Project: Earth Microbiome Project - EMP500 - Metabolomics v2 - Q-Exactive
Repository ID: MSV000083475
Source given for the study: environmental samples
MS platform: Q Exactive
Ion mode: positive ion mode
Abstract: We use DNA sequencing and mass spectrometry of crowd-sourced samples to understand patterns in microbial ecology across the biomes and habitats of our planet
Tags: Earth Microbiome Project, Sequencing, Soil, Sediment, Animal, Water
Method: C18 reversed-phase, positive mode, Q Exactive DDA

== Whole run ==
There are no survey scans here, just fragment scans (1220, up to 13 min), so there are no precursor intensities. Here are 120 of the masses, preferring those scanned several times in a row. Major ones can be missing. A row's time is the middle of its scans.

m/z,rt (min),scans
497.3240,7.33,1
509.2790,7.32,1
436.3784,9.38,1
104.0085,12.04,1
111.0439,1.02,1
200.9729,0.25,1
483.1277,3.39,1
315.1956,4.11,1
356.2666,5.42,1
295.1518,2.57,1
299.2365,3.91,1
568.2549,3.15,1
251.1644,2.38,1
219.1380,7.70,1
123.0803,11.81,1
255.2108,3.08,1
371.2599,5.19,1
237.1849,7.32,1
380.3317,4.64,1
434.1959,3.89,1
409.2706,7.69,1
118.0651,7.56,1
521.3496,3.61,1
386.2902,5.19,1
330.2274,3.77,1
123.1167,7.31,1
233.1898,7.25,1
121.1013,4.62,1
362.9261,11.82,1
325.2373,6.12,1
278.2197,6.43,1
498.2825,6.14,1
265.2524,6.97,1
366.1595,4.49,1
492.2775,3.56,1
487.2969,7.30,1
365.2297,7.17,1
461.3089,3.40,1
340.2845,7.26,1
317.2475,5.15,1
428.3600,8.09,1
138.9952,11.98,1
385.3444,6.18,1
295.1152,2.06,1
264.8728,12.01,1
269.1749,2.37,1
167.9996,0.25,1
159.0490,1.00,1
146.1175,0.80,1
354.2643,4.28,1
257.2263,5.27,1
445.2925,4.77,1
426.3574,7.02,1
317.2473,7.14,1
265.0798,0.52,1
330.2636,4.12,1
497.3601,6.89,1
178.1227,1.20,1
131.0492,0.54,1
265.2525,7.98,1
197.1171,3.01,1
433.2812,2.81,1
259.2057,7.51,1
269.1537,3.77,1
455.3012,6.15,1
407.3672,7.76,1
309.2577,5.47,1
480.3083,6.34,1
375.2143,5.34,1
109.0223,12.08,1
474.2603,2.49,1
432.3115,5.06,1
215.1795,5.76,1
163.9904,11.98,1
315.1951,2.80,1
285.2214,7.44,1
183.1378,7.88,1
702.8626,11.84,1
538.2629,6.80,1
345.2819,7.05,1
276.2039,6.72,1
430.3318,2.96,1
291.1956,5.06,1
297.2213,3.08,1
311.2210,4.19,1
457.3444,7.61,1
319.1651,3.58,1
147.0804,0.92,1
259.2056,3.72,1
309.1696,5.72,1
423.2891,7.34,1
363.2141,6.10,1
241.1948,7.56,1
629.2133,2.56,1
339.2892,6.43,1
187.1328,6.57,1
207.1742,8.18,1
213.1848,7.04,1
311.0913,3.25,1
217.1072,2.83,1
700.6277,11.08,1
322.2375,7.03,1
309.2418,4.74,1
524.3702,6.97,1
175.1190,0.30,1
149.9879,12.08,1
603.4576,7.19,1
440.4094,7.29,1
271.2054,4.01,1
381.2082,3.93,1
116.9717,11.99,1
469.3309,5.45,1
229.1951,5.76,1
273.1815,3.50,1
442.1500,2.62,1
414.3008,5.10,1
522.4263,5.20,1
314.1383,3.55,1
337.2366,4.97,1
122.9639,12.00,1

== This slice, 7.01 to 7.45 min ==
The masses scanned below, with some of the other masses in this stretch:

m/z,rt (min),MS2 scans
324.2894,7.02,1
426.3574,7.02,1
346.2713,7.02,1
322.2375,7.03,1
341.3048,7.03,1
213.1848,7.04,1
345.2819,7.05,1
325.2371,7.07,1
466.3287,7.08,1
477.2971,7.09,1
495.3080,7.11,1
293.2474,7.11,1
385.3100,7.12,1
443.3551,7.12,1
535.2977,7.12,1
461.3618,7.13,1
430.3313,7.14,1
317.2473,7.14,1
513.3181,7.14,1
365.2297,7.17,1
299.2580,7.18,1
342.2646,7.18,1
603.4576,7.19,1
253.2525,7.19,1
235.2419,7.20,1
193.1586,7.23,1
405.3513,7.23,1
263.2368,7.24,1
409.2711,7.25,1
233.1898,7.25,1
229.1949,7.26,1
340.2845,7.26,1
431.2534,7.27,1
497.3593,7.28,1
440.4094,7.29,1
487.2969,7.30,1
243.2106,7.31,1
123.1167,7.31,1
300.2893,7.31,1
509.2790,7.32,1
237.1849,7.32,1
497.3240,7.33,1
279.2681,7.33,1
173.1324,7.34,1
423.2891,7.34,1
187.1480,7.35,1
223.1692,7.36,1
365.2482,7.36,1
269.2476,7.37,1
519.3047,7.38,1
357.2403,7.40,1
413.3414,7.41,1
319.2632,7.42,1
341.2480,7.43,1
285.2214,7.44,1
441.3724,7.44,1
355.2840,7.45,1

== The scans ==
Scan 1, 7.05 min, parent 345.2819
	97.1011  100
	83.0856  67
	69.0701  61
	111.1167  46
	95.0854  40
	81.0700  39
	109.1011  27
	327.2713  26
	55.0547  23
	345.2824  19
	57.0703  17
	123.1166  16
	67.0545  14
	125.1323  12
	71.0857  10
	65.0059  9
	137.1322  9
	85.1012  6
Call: C20H41O2S+ fits the precursor's mass; [M+H]+ of C20H40O2S. Structure not assigned.
Peak formulas, by exact mass: 345.2824 precursor; 327.2713 C20H39OS+ (loss of H2O); 137.1322 C10H17+; 125.1323 C9H17+; 123.1166 C9H15+; 111.1167 C8H15+; 109.1011 C8H13+; 97.1011 C7H13+; 95.0854 C7H11+; 85.1012 C6H13+; 83.0856 C6H11+; 81.0700 C6H9+; 71.0857 C5H11+; 69.0701 C5H9+; 67.0545 C5H7+; 65.0059 CH5OS+; 57.0703 C4H9+; 55.0547 C4H7+

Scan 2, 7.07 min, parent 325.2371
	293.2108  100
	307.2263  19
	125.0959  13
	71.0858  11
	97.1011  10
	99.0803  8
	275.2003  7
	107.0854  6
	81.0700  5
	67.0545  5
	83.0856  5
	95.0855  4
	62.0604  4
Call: A weak lead: FA 18:3;O2 methyl ester, C19H32O4, [M+H]+.
Peak formulas, by exact mass: 307.2263 C19H31O3+ (loss of H2O); 293.2108 C18H29O3+ (loss of CH4O); 275.2003 C18H27O2+; 125.0959 C8H13O+; 107.0854 C8H11+; 99.0803 C6H11O+; 97.1011 C7H13+; 95.0855 C7H11+; 83.0856 C6H11+; 81.0700 C6H9+; 71.0858 C5H11+; 67.0545 C5H7+

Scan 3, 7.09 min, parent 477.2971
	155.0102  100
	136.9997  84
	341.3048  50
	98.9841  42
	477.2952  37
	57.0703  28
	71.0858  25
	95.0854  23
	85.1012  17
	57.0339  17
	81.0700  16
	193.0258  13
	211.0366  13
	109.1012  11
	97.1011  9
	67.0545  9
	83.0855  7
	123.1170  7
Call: Best ion formula, uncertain: C24H46O7P+. Another ion of the same compound would help confirm this.
Peak formulas, by exact mass: 477.2952 precursor; 341.3048 C21H41O3+; 211.0366 C6H12O6P+; 193.0258 C6H10O5P+; 155.0102 C3H8O5P+; 136.9997 C3H6O4P+; 123.1170 C9H15+; 109.1012 C8H13+; 98.9841 H4O4P+; 97.1011 C7H13+; 95.0854 C7H11+; 85.1012 C6H13+; 83.0855 C6H11+; 81.0700 C6H9+; 71.0858 C5H11+; 67.0545 C5H7+; 57.0703 C4H9+; 57.0339 C3H5O+

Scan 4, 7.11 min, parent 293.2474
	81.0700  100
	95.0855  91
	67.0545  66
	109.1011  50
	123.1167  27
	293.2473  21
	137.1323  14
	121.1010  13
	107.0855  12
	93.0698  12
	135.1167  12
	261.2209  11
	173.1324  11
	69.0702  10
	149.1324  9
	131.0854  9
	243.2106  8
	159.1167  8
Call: A weak lead: FA 18:3 methyl ester, C19H32O2, [M+H]+.
Peak formulas, by exact mass: 293.2473 precursor; 261.2209 C18H29O+ (loss of CH4O); 243.2106 C18H27+; 159.1167 C12H15+; 149.1324 C11H17+; 137.1323 C10H17+; 131.0854 C10H11+; 123.1167 C9H15+; 109.1011 C8H13+; 107.0855 C8H11+; 95.0855 C7H11+; 93.0698 C7H9+; 81.0700 C6H9+; 69.0702 C5H9+; 67.0545 C5H7+

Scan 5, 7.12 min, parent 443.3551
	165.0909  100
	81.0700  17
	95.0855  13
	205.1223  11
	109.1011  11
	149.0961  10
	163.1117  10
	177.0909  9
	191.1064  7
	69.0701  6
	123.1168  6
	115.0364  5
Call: Tentative formulas, best first: C26H51O3S+ 0.61. Assuming C26H51O3S+: fragment formulas: 165.0909 C10H13O2+, 163.1117 C11H15O+, 149.0961 C10H13O+, 123.1168 C9H15+, 109.1011 C8H13+, 95.0855 C7H11+, 81.0700 C6H9+, 69.0701 C5H9+.

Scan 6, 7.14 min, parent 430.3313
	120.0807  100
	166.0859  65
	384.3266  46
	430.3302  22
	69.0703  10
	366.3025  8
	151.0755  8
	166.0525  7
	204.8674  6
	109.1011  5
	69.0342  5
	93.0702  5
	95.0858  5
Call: C27H44NO3+; most likely C27H43NO3 as [M+H]+. No structure assigned. Likely class: Carboxylic acids and derivatives.
Peak formulas, by exact mass: 430.3302 precursor; 384.3266 C26H42NO+ (loss of CH2O2); 166.0859 C9H12NO2+; 151.0755 C9H11O2+; 120.0807 C8H10N+; 109.1011 C8H13+; 95.0858 C7H11+; 93.0702 C7H9+; 69.0703 C5H9+; 69.0342 C4H5O+

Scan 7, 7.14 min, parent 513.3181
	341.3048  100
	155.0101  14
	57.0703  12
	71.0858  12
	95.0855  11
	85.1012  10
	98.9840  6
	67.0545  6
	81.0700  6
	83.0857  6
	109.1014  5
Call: Probably LPG 18:0, C24H49O9P, as [M+H]+.
Peak formulas, by exact mass: 341.3048 C21H41O3+; 155.0101 C3H8O5P+; 109.1014 C8H13+; 98.9840 H4O4P+; 95.0855 C7H11+; 85.1012 C6H13+; 83.0857 C6H11+; 81.0700 C6H9+; 71.0858 C5H11+; 67.0545 C5H7+; 57.0703 C4H9+

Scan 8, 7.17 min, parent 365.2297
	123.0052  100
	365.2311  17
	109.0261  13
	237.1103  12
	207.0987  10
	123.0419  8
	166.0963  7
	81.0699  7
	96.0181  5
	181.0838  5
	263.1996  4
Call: Composition C19H34NaO5+; not identified further. Another ion of the same compound would help confirm this.
Peak formulas, by exact mass: 365.2311 precursor; 263.1996 C17H27O2+; 237.1103 C11H18NaO4+; 207.0987 C10H16NaO3+; 181.0838 C8H14NaO3+; 123.0419 C5H8NaO2+; 123.0052 C4H4NaO3+; 109.0261 C4H6NaO2+; 81.0699 C6H9+

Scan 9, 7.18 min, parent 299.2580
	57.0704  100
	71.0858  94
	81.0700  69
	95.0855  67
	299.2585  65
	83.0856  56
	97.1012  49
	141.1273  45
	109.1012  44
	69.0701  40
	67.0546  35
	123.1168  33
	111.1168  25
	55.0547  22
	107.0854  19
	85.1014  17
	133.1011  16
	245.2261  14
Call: C18H35O3+; most likely C18H34O3 as [M+H]+. No structure assigned. Likely class: Fatty Acyls.
Peak formulas, by exact mass: 299.2585 precursor; 245.2261 C18H29+ (loss of 3 H2O); 141.1273 C9H17O+; 123.1168 C9H15+; 111.1168 C8H15+; 109.1012 C8H13+; 107.0854 C8H11+; 97.1012 C7H13+; 95.0855 C7H11+; 85.1014 C6H13+; 83.0856 C6H11+; 81.0700 C6H9+; 71.0858 C5H11+; 69.0701 C5H9+; 67.0546 C5H7+; 57.0704 C4H9+; 55.0547 C4H7+

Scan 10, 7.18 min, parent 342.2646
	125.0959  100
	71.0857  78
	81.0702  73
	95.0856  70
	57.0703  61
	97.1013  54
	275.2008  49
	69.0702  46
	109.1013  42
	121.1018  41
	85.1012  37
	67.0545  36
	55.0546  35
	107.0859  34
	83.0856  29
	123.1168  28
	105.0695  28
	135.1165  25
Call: C19H36NO4+; most likely C19H32O4 as [M+NH4]+. No structure assigned.
Ranked candidates for C19H32O4 [M+NH4]+: methyl 9-oxo-11-(3-pentyloxiran-2-ylidene)undecanoate, CCCCCC1OC1=CCC(=O)CCCCCCCC(=O)OC, p=6%; not listed, p=94%
Peak formulas, by exact mass: 275.2008 C18H27O2+; 125.0959 C8H13O+; 123.1168 C9H15+; 109.1013 C8H13+; 107.0859 C8H11+; 105.0695 C8H9+; 97.1013 C7H13+; 95.0856 C7H11+; 85.1012 C6H13+; 83.0856 C6H11+; 81.0702 C6H9+; 71.0857 C5H11+; 69.0702 C5H9+; 67.0545 C5H7+; 57.0703 C4H9+; 55.0546 C4H7+

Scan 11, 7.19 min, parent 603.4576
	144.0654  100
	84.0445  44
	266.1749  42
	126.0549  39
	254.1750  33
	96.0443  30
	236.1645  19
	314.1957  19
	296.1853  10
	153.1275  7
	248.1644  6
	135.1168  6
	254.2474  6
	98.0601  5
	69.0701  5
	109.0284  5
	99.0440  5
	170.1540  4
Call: Best ion formula, uncertain: C32H63N2O8+.
Peak formulas, by exact mass: 314.1957 C16H28NO5+; 296.1853 C16H26NO4+; 266.1749 C15H24NO3+; 254.2474 C16H32NO+; 254.1750 C14H24NO3+; 248.1644 C15H22NO2+; 236.1645 C14H22NO2+; 170.1540 C10H20NO+; 153.1275 C10H17O+; 144.0654 C6H10NO3+; 126.0549 C6H8NO2+; 109.0284 C6H5O2+; 99.0440 C5H7O2+; 98.0601 C5H8NO+; 96.0443 C5H6NO+; 84.0445 C4H6NO+; 69.0701 C5H9+

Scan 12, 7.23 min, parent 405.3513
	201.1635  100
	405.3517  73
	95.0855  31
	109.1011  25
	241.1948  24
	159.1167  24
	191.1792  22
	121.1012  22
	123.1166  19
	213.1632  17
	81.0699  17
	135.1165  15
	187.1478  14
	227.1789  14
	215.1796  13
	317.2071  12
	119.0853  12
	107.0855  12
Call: Composition C30H45+; not identified further.
Peak formulas, by exact mass: 405.3517 precursor; 241.1948 C18H25+; 227.1789 C17H23+; 215.1796 C16H23+; 213.1632 C16H21+; 201.1635 C15H21+; 191.1792 C14H23+; 187.1478 C14H19+; 159.1167 C12H15+; 123.1166 C9H15+; 119.0853 C9H11+; 109.1011 C8H13+; 107.0855 C8H11+; 95.0855 C7H11+; 81.0699 C6H9+

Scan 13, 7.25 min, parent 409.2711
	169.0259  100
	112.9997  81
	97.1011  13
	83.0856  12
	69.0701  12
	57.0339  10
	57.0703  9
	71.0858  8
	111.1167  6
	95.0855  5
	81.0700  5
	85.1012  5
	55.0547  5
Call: C20H42O6P+; most likely C20H41O6P as [M+H]+. No structure assigned.
Ranked candidates for C20H41O6P [M+H]+: CCCCCCCCCCCCCCCC1OCC(COP(=O)(O)OC)O1 (in silico), p=19%; not listed, p=81%
Peak formulas, by exact mass: 169.0259 C4H10O5P+; 112.9997 CH6O4P+; 111.1167 C8H15+; 97.1011 C7H13+; 95.0855 C7H11+; 85.1012 C6H13+; 83.0856 C6H11+; 81.0700 C6H9+; 71.0858 C5H11+; 69.0701 C5H9+; 57.0703 C4H9+; 57.0339 C3H5O+; 55.0547 C4H7+

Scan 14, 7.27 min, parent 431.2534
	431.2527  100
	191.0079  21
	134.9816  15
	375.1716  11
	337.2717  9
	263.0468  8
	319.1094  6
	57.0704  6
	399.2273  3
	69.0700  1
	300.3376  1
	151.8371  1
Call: Elutes with scan 13, and the two masses fit one molecule, C20H41O6P, as [M+H]+ there and [M+Na]+ here. So this ion is probably C20H41NaO6P+.
Peak formulas, by exact mass: 431.2527 precursor; 399.2273 C19H37NaO5P+ (loss of CH4O); 337.2717 C19H38NaO3+ (loss of CH3O3P); 191.0079 C4H9NaO5P+; 134.9816 CH5NaO4P+; 69.0700 C5H9+; 57.0704 C4H9+

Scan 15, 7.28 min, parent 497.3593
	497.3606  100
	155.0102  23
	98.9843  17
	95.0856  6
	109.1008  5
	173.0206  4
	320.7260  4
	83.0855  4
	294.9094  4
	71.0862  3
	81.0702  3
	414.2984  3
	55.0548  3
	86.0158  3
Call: Best ion formula, uncertain: C25H54O7P+.
Ranked candidates for C25H53O7P [M+H]+: CCCCCCCCCCCCCCCCCCCCC(O)COCC(O)COP(=O)(O)O (in silico), p=11%; CCCCCCCCCCCCCCCCCCCCC(O)COP(=O)(O)OCC(O)CO (in silico), p=3%; not listed, p=86%
Peak formulas, by exact mass: 497.3606 precursor; 173.0206 C3H10O6P+; 155.0102 C3H8O5P+; 109.1008 C8H13+; 98.9843 H4O4P+; 95.0856 C7H11+; 83.0855 C6H11+; 81.0702 C6H9+; 71.0862 C5H11+; 55.0548 C4H7+

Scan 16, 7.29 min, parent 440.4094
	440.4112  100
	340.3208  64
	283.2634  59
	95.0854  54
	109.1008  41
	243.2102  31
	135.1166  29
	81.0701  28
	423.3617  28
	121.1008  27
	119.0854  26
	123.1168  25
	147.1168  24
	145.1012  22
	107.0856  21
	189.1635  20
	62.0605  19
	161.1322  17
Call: Best ion formula, uncertain: C27H54NO3+.
Peak formulas, by exact mass: 440.4112 precursor; 340.3208 C21H42NO2+; 283.2634 C18H35O2+; 189.1635 C14H21+; 161.1322 C12H17+; 145.1012 C11H13+; 123.1168 C9H15+; 119.0854 C9H11+; 109.1008 C8H13+; 107.0856 C8H11+; 95.0854 C7H11+; 81.0701 C6H9+; 62.0605 C2H8NO+

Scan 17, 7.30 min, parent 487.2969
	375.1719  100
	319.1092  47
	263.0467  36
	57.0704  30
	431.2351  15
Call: Tentatively CC(C)(C)c1cc2c(c(C(C)(C)C)c1)OP(=O)(O)Oc1c(cc(C(C)(C)C)cc1C(C)(C)C)C2 (C29H43O4P, [M+H]+). Likely class: Organic phosphoric acids and derivatives.
Ranked candidates for C29H43O4P [M+H]+: CC(C)(C)c1cc2c(c(C(C)(C)C)c1)OP(=O)(O)Oc1c(cc(C(C)(C)C)cc1C(C)(C)C)C2, p=54%; CC(C)(C)c1ccc2c(C(C)(C)C)c1Cc1c(C(C)(C)C)ccc(c1C(C)(C)C)OP(=O)(O)O2, p=4%; COP1(=O)Oc2c(cc(C(C)(C)C)cc2C(C)(C)C)-c2cc(C(C)(C)C)cc(C(C)(C)C)c2O1, p=4%; CC(C)(C)c1cc2c(c(C(C)(C)C)c1)Cc1c(cc(C(C)(C)C)cc1C(C)(C)C)OP(=O)(O)O2, p=4%; not listed, p=34%
Peak formulas, by exact mass: 431.2351 C25H36O4P+ (loss of C4H8); 375.1719 C21H28O4P+; 319.1092 C17H20O4P+; 263.0467 C13H12O4P+; 57.0704 C4H9+

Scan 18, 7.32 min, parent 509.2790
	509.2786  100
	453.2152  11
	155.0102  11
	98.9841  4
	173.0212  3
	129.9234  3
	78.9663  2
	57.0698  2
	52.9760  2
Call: Elutes with scan 17, and the two masses fit one molecule, C29H43O4P, as [M+H]+ there and [M+Na]+ here. The ion is then C29H43NaO4P+.

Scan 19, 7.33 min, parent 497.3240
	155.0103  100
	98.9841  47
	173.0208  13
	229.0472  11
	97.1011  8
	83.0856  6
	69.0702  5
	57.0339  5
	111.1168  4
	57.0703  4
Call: [M+H]+ of LPG O-18:1, C24H49O8P.
Peak formulas, by exact mass: 229.0472 C6H14O7P+; 173.0208 C3H10O6P+; 155.0103 C3H8O5P+; 111.1168 C8H15+; 98.9841 H4O4P+; 97.1011 C7H13+; 83.0856 C6H11+; 69.0702 C5H9+; 57.0703 C4H9+; 57.0339 C3H5O+

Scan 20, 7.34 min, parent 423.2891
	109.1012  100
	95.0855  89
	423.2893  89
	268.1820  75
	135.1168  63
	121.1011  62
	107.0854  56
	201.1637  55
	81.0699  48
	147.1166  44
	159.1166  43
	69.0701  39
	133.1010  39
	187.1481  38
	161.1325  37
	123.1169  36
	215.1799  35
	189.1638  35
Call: Composition C28H39O3+; not identified further. This scan alone may not settle the call.
Peak formulas, by exact mass: 423.2893 precursor; 268.1820 C19H24O+•; 215.1799 C16H23+; 201.1637 C15H21+; 189.1638 C14H21+; 187.1481 C14H19+; 161.1325 C12H17+; 159.1166 C12H15+; 123.1169 C9H15+; 109.1012 C8H13+; 107.0854 C8H11+; 95.0855 C7H11+; 81.0699 C6H9+; 69.0701 C5H9+

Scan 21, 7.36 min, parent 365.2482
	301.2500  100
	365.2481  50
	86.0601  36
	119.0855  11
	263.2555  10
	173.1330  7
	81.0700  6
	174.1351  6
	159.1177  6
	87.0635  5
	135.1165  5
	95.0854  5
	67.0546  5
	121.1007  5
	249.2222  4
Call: By mass alone: 173.1330 C13H17+, 119.0855 C9H11+, 95.0854 C7H11+, 86.0601 C4H8NO+, 81.0700 C6H9+.

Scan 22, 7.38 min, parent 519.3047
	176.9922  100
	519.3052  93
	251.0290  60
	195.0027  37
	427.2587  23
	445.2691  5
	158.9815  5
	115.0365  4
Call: Comes out with scan 19, and together they fit one molecule, C24H49O8P, as [M+H]+ there and [M+Na]+ here. A weak lead: LPG O-18:1, C24H49O8P, [M+Na]+.
Peak formulas, by exact mass: 519.3052 precursor; 445.2691 C21H43NaO6P+ (loss of C3H6O2); 427.2587 C21H41NaO5P+ (loss of C3H8O3); 251.0290 C6H13NaO7P+; 195.0027 C3H9NaO6P+; 176.9922 C3H7NaO5P+; 158.9815 C3H5NaO4P+; 115.0365 C3H8NaO3+

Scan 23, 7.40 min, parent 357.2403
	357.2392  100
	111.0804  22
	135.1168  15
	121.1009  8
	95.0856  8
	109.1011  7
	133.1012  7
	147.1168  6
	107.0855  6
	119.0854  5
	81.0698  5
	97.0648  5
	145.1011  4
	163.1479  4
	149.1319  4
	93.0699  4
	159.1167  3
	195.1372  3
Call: Best ion formula, uncertain: C21H34NaO3+. This scan alone may not settle the call.
Peak formulas, by exact mass: 357.2392 precursor; 195.1372 C12H19O2+; 163.1479 C12H19+; 159.1167 C12H15+; 149.1319 C11H17+; 145.1011 C11H13+; 119.0854 C9H11+; 111.0804 C7H11O+; 109.1011 C8H13+; 107.0855 C8H11+; 97.0648 C6H9O+; 95.0856 C7H11+; 93.0699 C7H9+; 81.0698 C6H9+

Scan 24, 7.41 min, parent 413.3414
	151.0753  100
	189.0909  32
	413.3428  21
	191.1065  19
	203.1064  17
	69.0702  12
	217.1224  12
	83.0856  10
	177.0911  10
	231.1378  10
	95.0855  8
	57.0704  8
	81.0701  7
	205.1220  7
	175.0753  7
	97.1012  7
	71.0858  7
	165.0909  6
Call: Best ion formula, uncertain: C28H45O2+. Likely class: Prenol lipids.
Peak formulas, by exact mass: 413.3428 precursor; 231.1378 C15H19O2+; 217.1224 C14H17O2+; 205.1220 C13H17O2+; 203.1064 C13H15O2+; 191.1065 C12H15O2+; 189.0909 C12H13O2+; 177.0911 C11H13O2+; 175.0753 C11H11O2+; 165.0909 C10H13O2+; 151.0753 C9H11O2+; 97.1012 C7H13+; 95.0855 C7H11+; 83.0856 C6H11+; 81.0701 C6H9+; 71.0858 C5H11+; 69.0702 C5H9+; 57.0704 C4H9+

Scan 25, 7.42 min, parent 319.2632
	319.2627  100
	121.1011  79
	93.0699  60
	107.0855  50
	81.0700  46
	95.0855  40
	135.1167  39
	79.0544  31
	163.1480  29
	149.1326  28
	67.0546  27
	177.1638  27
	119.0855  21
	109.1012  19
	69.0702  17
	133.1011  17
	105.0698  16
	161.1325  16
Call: A weak lead: FA 20:3;O methyl ester, C21H36O3, [M+H-H2O]+.
Peak formulas, by exact mass: 319.2627 precursor; 177.1638 C13H21+; 163.1480 C12H19+; 161.1325 C12H17+; 149.1326 C11H17+; 119.0855 C9H11+; 109.1012 C8H13+; 107.0855 C8H11+; 105.0698 C8H9+; 95.0855 C7H11+; 93.0699 C7H9+; 81.0700 C6H9+; 79.0544 C6H7+; 69.0702 C5H9+; 67.0546 C5H7+

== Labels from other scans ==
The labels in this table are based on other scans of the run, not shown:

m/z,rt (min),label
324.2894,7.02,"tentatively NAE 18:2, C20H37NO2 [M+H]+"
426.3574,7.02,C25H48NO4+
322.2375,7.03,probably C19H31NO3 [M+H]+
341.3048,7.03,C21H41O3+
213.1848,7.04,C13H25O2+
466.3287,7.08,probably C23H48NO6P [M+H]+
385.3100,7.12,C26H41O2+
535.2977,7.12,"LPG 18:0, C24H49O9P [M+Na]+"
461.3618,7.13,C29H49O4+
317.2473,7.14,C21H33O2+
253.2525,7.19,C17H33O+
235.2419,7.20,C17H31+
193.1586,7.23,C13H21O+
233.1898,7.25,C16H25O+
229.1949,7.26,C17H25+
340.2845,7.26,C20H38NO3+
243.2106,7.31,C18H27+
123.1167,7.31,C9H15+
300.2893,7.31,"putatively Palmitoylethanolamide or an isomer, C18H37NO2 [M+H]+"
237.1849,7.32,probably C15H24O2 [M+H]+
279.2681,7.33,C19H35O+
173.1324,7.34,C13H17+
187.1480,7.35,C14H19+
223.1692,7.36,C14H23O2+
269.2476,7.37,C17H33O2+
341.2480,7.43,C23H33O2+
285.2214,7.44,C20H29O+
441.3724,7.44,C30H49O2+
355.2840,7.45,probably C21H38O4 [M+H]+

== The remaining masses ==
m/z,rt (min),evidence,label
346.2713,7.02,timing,probably [M+Na]+ of the molecule that gives 324.2894 (tentatively NAE 18:2)
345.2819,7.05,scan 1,probably C20H40O2S [M+H]+
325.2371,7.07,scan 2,"tentatively FA 18:3;O2 methyl ester, C19H32O4 [M+H]+"
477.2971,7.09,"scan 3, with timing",probably [M+H-2H2O]+ of the molecule that gives 513.3181 (likely LPG 18:0)
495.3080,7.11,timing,probably [M+H-H2O]+ of the molecule that gives 513.3181 (likely LPG 18:0)
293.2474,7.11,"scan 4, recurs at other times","tentatively FA 18:3 methyl ester, C19H32O2 [M+H]+ (perhaps background, or a peak's tail)"
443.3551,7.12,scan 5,unassigned
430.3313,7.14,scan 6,probably C27H43NO3 [M+H]+
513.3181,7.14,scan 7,"likely LPG 18:0, C24H49O9P [M+H]+"
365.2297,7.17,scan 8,probably C19H34NaO5+
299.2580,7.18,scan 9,probably C18H34O3 [M+H]+
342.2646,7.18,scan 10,probably C19H32O4 [M+NH4]+
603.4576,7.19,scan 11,tentatively C32H63N2O8+
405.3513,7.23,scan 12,C30H45+
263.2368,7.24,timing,probably [M+H-2H2O]+ of the molecule that gives 299.2580 (C18H34O3)
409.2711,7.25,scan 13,probably C20H41O6P [M+H]+
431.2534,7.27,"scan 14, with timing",probably [M+Na]+ of the molecule that gives 409.2711 (C20H41O6P)
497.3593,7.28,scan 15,tentatively C25H54O7P+
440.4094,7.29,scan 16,tentatively C27H54NO3+
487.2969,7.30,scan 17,"tentatively CC(C)(C)c1cc2c(c(C(C)(C)C)c1)OP(=O)(O)Oc1c(cc(C(C)(C)C)cc1C(C)(C)C)C2, C29H43O4P [M+H]+, usually a lab contaminant"
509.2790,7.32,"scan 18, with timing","probably [M+Na]+ of the molecule that gives 487.2969 (C29H43O4P), usually a lab contaminant"
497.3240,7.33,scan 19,"LPG O-18:1, C24H49O8P [M+H]+"
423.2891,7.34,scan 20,probably C28H39O3+
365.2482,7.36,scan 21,unassigned
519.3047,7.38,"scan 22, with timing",probably [M+Na]+ of the molecule that gives 497.3240 (LPG O-18:1)
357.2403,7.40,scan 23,tentatively C21H34NaO3+
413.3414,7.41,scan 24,tentatively C28H45O2+
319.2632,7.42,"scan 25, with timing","tentatively FA 20:3;O methyl ester, C21H36O3 [M+H-H2O]+, though it may just be [M+H-2H2O]+ of the molecule that gives 355.2840 (C21H38O4)"

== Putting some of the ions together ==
- At 7.02 min, 2 masses probably come from one molecule, tentatively NAE 18:2 (C20H37NO2): 324.2894 [M+H]+ and 346.2713 [M+Na]+.
- At 7.14 min, 3 masses probably come from one molecule, likely LPG 18:0 (C24H49O9P): 513.3181 [M+H]+, 495.3080 [M+H-H2O]+ and 477.2971 [M+H-2H2O]+.
- At 7.18 min, 2 masses probably come from one molecule, C18H34O3: 299.2580 [M+H]+ and 263.2368 [M+H-2H2O]+.
- At 7.25 min, 2 masses probably come from one molecule, C20H41O6P: 409.2711 [M+H]+ and 431.2534 [M+Na]+.
- At 7.30 min, 2 masses probably come from one molecule, tentatively CC(C)(C)c1cc2c(c(C(C)(C)C)c1)OP(=O)(O)Oc1c(cc(C(C)(C)C)cc1C(C)(C)C)C2 (C29H43O4P), usually a lab contaminant: 487.2969 [M+H]+ and 509.2790 [M+Na]+.
- At 7.33 min, 2 masses probably come from one molecule, LPG O-18:1 (C24H49O8P): 497.3240 [M+H]+ and 519.3047 [M+Na]+.